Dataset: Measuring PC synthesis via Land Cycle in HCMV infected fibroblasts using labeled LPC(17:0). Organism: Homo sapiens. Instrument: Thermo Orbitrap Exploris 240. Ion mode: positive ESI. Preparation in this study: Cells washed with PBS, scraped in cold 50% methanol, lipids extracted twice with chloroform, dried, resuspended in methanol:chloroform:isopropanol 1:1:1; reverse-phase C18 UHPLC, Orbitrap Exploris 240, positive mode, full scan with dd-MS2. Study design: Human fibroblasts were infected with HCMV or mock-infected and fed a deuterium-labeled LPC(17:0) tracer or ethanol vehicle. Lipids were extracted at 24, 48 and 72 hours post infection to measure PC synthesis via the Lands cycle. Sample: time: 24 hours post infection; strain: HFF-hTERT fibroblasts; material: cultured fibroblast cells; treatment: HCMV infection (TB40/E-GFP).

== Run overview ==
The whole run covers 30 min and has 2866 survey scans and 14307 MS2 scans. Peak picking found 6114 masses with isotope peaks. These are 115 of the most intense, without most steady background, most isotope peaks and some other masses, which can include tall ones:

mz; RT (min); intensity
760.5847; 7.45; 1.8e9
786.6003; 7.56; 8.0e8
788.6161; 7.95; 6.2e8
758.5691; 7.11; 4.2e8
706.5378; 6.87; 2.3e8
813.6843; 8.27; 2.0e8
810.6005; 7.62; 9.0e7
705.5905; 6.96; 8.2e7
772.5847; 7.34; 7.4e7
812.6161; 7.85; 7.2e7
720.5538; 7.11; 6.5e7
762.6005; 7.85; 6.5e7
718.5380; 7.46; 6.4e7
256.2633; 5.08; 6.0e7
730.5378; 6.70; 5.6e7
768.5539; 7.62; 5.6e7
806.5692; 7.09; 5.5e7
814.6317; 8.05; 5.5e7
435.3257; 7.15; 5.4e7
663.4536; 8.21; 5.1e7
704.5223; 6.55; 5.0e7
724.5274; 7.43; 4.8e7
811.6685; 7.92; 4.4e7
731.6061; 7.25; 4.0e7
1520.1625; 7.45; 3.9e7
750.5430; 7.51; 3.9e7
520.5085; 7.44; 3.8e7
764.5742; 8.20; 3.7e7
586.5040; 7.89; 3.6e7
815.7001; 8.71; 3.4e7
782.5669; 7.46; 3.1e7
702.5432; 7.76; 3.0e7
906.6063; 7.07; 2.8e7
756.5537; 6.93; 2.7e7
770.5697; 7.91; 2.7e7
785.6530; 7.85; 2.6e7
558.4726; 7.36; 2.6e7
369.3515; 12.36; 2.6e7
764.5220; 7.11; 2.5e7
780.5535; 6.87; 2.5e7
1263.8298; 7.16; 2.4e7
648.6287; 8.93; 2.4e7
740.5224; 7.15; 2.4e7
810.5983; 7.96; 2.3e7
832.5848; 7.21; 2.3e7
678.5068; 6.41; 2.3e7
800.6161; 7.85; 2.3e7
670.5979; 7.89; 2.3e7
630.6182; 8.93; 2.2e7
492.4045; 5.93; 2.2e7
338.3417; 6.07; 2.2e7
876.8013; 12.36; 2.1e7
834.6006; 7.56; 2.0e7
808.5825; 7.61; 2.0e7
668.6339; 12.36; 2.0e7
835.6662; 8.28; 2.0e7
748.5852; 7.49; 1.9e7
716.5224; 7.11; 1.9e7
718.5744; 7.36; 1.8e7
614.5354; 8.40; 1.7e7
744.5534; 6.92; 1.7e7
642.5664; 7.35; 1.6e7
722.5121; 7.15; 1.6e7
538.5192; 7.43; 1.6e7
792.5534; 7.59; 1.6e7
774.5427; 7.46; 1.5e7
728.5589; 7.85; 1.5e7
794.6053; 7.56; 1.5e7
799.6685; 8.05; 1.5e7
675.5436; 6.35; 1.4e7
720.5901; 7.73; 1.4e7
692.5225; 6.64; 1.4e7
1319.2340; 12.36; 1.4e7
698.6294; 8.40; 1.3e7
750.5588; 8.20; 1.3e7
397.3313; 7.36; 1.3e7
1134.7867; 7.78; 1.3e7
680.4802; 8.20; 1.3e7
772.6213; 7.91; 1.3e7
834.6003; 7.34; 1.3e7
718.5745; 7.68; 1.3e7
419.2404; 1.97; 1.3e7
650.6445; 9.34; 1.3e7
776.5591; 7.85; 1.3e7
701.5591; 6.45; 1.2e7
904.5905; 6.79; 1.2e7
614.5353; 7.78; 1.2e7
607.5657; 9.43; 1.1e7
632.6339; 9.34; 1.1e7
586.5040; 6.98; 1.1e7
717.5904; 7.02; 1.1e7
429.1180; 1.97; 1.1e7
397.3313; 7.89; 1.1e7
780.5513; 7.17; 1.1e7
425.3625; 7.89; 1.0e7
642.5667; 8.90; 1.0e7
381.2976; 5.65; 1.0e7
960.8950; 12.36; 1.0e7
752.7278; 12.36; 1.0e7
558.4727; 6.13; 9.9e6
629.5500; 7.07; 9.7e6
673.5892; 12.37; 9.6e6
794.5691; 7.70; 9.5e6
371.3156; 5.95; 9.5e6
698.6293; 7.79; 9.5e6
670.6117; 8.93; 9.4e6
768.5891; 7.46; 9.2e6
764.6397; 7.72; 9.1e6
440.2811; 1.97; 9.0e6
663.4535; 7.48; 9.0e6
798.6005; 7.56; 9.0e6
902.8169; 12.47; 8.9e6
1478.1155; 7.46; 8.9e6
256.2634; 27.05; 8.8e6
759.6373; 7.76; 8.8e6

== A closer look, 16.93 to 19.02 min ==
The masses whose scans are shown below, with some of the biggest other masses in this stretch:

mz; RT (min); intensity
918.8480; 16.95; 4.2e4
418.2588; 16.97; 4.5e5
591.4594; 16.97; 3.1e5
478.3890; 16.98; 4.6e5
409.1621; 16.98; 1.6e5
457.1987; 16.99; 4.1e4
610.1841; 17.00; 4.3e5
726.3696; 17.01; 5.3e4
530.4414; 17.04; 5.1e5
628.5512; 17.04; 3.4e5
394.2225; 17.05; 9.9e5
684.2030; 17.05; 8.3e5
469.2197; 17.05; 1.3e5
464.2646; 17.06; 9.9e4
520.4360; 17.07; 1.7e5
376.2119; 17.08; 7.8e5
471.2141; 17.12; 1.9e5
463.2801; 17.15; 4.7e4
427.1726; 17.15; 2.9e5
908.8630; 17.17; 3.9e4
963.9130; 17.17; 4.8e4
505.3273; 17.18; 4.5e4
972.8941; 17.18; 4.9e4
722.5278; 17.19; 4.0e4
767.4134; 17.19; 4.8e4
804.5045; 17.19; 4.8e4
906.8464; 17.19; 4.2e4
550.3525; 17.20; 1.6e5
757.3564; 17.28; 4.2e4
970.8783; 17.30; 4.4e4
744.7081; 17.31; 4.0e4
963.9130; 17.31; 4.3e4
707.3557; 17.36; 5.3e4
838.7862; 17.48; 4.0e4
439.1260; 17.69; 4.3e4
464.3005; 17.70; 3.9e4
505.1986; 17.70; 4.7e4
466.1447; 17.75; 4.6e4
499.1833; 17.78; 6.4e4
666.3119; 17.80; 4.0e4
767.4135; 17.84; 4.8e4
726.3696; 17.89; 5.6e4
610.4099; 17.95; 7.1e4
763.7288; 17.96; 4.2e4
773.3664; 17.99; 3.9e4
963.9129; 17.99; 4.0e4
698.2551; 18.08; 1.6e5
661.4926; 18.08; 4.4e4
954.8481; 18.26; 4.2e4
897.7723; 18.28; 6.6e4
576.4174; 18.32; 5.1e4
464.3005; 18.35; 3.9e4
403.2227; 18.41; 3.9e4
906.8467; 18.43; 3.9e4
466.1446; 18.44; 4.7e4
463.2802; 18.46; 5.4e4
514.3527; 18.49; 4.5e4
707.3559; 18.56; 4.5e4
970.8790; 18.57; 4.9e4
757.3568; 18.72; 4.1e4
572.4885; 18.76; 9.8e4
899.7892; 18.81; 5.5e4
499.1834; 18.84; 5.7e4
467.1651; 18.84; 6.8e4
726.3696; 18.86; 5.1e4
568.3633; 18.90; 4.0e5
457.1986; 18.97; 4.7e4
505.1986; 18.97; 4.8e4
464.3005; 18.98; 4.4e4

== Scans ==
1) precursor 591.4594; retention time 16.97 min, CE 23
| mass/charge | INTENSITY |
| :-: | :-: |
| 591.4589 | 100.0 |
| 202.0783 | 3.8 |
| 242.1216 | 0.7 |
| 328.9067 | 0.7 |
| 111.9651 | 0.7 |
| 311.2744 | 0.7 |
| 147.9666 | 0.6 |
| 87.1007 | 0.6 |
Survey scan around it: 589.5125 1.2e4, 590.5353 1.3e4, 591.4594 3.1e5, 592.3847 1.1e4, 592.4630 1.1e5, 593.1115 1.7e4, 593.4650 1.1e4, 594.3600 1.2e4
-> Ion formula probably C34H64NaO6+. A better scan would help confirm this.

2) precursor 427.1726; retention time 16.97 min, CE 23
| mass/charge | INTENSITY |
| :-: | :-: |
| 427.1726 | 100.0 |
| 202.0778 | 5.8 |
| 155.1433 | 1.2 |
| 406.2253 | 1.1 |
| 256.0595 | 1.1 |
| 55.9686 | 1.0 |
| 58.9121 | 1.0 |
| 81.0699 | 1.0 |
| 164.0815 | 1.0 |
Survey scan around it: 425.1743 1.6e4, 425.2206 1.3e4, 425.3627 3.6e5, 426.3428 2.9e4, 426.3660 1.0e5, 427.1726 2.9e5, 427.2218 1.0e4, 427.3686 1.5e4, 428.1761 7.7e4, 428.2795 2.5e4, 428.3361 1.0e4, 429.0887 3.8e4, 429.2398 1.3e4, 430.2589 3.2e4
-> Ion formula probably C22H28NaO7+. Another ion of the same compound would help confirm this.
Fragment ions: m/z 81.0699 C6H9+; m/z 155.1433 C10H19O+; m/z 427.1726 C22H28NaO7+ precursor

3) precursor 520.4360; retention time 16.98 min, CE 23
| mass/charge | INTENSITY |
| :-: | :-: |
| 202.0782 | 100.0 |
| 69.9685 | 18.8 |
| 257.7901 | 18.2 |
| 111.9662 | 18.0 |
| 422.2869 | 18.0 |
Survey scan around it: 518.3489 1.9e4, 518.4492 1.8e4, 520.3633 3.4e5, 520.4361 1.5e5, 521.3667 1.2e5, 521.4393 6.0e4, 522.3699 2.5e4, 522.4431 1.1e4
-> Ion formula probably C32H58NO4+. The spectrum may be mixed.

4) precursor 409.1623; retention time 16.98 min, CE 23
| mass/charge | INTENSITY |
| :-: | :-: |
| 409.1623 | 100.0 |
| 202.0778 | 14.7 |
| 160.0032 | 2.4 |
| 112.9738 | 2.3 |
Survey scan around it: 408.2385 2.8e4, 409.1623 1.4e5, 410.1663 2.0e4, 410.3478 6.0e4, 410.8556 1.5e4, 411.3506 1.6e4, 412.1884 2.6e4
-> Ion formula probably C22H26NaO6+. Another ion of the same compound would help confirm this.

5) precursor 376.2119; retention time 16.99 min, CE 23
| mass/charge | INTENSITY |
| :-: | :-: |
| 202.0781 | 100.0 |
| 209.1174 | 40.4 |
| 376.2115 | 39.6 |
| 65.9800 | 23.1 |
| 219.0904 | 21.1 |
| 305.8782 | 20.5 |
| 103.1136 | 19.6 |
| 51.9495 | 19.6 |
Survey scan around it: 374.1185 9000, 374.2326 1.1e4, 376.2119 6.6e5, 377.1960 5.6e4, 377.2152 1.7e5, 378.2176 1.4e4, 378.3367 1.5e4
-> Likely Bisphenol A (2,3-dihydroxypropyl) glycidyl ether, CC(C)(c1ccc(OCC(O)CO)cc1)c1ccc(OCC2CO2)cc1 (C21H26O5, [M+NH4]+). A better scan would help confirm this.
Structure candidates for C21H26O5 [M+NH4]+, most likely first: Bisphenol A (2,3-dihydroxypropyl) glycidyl ether, CC(C)(c1ccc(OCC(O)CO)cc1)c1ccc(OCC2CO2)cc1 (0.71); not listed (0.29)
Fragment ions: m/z 209.1174 C12H17O3+ (loss of C9H13NO2); m/z 376.2115 C21H30NO5+ precursor

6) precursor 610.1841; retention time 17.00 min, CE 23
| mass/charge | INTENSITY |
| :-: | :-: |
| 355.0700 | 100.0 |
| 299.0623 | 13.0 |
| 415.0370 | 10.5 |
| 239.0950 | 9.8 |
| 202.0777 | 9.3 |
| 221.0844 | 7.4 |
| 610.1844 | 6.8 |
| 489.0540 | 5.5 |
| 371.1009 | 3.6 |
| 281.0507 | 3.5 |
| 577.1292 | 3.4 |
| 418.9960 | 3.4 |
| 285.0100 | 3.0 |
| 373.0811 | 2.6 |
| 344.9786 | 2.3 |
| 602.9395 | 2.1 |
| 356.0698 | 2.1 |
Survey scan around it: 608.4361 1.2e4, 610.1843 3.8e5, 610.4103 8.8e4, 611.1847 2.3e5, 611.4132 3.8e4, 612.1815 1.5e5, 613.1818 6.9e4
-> Reads as siloxane background ion.

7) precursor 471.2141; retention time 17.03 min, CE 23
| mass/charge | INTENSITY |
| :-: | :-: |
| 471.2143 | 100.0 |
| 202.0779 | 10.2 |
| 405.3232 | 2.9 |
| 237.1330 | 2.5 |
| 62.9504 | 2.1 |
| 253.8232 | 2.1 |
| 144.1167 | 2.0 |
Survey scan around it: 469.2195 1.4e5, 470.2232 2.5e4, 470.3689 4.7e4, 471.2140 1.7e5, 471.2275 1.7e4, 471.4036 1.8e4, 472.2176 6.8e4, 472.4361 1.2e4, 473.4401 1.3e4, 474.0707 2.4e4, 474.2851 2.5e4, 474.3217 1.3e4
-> Ranked ion formulas (unconfirmed): C23H36O8P+, score 0.16. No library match.

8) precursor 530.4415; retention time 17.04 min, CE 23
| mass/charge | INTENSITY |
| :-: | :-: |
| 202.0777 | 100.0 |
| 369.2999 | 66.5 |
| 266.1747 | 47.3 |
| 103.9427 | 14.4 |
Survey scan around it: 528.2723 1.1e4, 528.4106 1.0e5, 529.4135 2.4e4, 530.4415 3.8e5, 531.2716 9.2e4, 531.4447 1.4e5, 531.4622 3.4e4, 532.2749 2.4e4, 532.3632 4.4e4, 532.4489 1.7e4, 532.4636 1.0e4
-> Ion formula probably C30H60NO6+.

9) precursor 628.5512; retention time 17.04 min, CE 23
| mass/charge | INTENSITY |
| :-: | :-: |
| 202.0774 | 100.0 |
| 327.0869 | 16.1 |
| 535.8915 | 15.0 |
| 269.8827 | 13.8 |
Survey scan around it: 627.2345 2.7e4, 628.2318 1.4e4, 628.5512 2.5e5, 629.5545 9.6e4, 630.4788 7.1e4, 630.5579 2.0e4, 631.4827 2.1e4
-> Ion formula probably C37H74NO6+.

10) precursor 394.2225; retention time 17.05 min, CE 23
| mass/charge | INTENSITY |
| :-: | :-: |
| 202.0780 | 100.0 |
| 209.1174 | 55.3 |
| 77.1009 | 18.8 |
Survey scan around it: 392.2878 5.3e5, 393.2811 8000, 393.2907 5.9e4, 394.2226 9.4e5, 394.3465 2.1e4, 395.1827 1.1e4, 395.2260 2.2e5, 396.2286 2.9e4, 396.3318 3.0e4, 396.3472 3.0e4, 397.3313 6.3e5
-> Ion formula probably C21H32NO6+.
Structure candidates for C21H28O6 [M+NH4]+, most likely first: Bisphenol A bis(2,3-dihydroxypropyl) ether, CC(C)(c1ccc(OCC(O)CO)cc1)c1ccc(OCC(O)CO)cc1 (0.15); not listed (0.85)
Fragment ions: m/z 209.1174 C12H17O3+ (loss of C9H15NO3)

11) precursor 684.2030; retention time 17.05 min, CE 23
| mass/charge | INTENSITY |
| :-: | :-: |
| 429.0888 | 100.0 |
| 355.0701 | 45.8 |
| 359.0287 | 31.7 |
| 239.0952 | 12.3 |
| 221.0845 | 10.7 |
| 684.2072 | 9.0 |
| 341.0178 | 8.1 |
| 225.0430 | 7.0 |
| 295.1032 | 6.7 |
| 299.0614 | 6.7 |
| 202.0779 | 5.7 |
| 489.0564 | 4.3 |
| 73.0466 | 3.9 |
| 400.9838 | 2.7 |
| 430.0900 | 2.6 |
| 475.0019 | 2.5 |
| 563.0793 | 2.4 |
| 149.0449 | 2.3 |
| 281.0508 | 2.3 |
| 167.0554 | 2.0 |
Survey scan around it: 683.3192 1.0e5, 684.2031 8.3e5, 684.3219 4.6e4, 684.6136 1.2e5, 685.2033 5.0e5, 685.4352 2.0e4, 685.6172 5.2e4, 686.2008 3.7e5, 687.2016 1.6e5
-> Reads as siloxane background ion.

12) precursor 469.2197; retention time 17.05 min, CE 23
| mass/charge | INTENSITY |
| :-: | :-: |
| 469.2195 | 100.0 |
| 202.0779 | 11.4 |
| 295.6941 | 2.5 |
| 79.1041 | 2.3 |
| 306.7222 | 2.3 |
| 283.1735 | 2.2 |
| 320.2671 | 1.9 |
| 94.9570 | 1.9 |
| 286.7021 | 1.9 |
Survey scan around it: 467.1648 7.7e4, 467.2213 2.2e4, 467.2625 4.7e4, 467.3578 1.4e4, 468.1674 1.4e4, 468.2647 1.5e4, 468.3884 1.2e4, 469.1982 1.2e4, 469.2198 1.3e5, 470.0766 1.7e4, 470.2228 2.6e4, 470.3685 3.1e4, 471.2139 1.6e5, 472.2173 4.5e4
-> Ion formula probably C25H34NaO7+. A better scan would help confirm this.

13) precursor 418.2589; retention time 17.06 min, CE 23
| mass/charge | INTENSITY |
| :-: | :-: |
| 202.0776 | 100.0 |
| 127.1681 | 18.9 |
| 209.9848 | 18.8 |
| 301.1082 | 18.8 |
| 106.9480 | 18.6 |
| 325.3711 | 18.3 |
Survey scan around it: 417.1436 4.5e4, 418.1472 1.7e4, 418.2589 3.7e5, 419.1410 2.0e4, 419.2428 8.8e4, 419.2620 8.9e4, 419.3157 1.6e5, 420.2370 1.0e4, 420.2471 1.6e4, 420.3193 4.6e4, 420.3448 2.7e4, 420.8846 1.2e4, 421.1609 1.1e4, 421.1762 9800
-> Ranked ion formulas (unconfirmed): C24H36NO5+, score 0.08. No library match.

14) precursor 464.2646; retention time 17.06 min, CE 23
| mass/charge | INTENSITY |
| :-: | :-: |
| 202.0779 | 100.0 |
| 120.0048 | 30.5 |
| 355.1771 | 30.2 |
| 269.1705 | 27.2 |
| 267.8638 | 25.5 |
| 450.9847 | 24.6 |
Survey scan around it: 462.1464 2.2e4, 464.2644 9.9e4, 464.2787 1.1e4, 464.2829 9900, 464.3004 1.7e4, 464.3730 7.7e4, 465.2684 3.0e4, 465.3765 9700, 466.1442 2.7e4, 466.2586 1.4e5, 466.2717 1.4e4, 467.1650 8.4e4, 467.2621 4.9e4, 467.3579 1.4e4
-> Ion formula probably C25H38NO7+. Another ion of the same compound would help confirm this. The spectrum may be mixed.

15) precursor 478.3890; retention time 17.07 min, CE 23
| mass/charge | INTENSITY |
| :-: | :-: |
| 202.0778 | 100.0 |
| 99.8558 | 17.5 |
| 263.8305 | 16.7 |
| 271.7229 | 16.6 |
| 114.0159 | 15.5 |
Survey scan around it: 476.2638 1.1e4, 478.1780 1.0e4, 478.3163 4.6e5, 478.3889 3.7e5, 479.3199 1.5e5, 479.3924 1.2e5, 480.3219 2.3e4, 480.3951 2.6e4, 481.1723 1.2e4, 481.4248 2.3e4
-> Ion formula probably C29H52NO4+. The spectrum may be mixed.

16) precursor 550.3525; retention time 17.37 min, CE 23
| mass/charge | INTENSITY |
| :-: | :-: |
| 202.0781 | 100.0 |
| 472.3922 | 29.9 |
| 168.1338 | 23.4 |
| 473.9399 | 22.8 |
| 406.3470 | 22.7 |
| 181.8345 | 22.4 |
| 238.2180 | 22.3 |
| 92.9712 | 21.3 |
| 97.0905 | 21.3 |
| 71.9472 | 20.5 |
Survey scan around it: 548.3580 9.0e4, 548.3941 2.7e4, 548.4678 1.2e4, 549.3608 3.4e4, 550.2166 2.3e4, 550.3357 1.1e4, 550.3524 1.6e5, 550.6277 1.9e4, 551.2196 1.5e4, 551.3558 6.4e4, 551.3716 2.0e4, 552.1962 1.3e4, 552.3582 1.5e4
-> Ranked ion formulas (unconfirmed): C34H48NO5+, score 0.10. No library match.

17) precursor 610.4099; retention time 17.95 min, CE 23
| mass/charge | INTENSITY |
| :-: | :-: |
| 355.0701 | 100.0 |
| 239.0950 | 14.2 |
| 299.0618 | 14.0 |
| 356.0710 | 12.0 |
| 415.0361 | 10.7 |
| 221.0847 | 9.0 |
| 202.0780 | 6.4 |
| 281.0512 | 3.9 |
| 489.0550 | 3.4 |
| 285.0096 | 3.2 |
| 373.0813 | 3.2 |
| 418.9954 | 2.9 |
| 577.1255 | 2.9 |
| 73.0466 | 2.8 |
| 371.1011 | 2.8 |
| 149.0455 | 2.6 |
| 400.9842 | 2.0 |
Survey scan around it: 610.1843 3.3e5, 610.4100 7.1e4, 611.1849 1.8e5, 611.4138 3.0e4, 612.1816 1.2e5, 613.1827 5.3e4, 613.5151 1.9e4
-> Reads as siloxane background ion. The spectrum may be mixed.

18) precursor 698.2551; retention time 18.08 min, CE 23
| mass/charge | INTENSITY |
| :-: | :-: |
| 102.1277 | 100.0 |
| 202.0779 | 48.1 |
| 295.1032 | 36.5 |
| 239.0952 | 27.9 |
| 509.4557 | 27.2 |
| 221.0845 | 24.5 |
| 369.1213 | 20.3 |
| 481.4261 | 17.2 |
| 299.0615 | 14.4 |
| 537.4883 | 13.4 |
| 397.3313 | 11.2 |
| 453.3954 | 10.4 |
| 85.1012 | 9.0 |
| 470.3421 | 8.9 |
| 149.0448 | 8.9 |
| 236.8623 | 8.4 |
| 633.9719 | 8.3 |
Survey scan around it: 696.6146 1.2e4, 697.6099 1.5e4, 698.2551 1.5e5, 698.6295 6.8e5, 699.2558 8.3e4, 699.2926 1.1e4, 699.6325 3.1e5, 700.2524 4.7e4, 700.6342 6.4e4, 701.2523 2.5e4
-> No formula scored well. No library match. The spectrum may be mixed.

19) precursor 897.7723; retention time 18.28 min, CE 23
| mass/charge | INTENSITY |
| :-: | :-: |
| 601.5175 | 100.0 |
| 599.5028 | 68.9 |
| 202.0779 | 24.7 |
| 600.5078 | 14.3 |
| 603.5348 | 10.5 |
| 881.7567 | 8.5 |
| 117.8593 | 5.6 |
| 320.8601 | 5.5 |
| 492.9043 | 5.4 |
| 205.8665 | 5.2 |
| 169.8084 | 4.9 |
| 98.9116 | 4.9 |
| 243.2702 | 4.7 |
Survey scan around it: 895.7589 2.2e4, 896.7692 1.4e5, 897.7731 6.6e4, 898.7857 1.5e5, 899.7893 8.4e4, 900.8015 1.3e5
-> Ion formula probably C57H102NO6+.

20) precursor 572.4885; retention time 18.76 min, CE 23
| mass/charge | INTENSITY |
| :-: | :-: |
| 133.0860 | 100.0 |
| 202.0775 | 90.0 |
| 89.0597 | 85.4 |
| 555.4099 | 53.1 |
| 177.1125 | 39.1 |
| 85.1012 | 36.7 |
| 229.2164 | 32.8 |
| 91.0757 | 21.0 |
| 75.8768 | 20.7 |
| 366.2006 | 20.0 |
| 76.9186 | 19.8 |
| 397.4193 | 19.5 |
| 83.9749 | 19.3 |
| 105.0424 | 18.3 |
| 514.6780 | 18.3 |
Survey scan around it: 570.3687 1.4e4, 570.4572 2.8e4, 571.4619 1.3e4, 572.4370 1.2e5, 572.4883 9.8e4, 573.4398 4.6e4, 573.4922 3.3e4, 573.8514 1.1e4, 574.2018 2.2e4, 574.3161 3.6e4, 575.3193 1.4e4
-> No formula scored well. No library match. The spectrum may be mixed.

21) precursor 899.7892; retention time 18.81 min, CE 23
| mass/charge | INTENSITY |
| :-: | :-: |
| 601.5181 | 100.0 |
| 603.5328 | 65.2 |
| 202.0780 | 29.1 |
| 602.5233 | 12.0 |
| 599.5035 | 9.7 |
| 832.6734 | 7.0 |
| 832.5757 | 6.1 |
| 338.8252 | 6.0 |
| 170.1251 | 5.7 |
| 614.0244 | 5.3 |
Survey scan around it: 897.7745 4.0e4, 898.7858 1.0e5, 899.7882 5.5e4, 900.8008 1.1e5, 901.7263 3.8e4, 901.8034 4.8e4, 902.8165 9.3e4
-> Ion formula probably C57H104NO6+.

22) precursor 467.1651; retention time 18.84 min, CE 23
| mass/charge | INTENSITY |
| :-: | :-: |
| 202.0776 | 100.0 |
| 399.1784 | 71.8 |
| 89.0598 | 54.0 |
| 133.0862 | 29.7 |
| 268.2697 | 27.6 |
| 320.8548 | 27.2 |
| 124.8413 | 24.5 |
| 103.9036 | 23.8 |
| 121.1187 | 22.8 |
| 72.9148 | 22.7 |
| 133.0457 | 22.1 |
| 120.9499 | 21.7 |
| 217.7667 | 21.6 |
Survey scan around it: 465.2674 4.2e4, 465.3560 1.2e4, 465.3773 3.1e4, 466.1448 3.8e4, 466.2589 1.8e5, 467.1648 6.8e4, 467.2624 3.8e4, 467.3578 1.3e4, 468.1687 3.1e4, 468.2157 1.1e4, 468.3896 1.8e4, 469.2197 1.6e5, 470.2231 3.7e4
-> No formula scored well. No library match.

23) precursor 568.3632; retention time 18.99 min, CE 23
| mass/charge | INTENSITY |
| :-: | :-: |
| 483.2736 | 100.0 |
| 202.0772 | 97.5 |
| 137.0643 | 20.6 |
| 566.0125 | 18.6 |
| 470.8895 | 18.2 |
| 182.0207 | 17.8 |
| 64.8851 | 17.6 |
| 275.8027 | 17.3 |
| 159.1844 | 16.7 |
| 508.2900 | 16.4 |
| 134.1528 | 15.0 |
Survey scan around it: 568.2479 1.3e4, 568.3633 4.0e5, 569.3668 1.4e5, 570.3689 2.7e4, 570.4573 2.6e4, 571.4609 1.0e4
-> Ranked ion formulas (unconfirmed): C34H50NO6+, score 0.27. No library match.

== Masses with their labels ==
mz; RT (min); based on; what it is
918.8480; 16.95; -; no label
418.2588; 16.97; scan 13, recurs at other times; no label (perhaps background, or a peak's tail)
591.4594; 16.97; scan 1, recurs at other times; tentatively C34H64NaO6+ (perhaps background, or a peak's tail)
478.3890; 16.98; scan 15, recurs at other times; tentatively C29H52NO4+ (the spectrum may be mixed) (perhaps background, or a peak's tail)
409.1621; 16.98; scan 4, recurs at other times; tentatively C22H26NaO6+ (perhaps background, or a peak's tail)
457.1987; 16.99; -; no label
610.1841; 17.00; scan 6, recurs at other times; probably a siloxane background ion (perhaps background, or a peak's tail)
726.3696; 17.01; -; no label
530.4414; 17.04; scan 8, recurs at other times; tentatively C30H60NO6+ (perhaps background, or a peak's tail)
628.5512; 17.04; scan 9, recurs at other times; tentatively C37H74NO6+ (perhaps background, or a peak's tail)
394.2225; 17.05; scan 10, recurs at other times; tentatively C21H32NO6+ (perhaps background, or a peak's tail)
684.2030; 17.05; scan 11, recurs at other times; probably a siloxane background ion (perhaps background, or a peak's tail)
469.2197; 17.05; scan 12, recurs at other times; tentatively C25H34NaO7+ (perhaps background, or a peak's tail)
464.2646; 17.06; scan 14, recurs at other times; tentatively C25H38NO7+ (the spectrum may be mixed) (perhaps background, or a peak's tail)
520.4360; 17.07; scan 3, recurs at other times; tentatively C32H58NO4+ (the spectrum may be mixed) (perhaps background, or a peak's tail)
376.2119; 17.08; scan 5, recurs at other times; likely Bisphenol A (2,3-dihydroxypropyl) glycidyl ether, C21H26O5 [M+NH4]+, usually a lab contaminant (perhaps background, or a peak's tail)
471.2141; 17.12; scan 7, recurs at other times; no label (perhaps background, or a peak's tail)
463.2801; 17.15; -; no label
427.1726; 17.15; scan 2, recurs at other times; tentatively C22H28NaO7+ (perhaps background, or a peak's tail)
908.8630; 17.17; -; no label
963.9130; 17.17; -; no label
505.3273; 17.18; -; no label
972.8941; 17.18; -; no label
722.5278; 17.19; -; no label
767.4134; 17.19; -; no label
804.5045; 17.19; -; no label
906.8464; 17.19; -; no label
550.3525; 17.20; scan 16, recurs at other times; no label (perhaps background, or a peak's tail)
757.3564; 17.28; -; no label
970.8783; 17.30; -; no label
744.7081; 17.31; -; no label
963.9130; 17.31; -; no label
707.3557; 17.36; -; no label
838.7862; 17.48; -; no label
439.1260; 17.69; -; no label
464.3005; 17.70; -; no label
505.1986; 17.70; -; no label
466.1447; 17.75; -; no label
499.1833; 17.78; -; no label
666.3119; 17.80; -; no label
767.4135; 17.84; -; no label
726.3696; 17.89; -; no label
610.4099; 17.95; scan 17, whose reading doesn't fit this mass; no label
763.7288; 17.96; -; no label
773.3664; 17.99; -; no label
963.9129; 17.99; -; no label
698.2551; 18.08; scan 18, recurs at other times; no label (perhaps background, or a peak's tail)
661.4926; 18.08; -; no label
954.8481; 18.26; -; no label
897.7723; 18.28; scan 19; perhaps an isotope peak of C57H102NO6+
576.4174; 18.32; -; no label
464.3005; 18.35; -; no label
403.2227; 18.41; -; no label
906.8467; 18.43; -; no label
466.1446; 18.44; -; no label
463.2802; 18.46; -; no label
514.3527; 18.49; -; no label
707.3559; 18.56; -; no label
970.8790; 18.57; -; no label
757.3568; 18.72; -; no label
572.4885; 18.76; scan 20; no label
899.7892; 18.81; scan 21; perhaps an isotope peak of C57H104NO6+
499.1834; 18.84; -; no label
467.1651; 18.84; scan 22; no label
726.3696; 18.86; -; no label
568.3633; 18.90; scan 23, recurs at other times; no label (perhaps background, or a peak's tail)
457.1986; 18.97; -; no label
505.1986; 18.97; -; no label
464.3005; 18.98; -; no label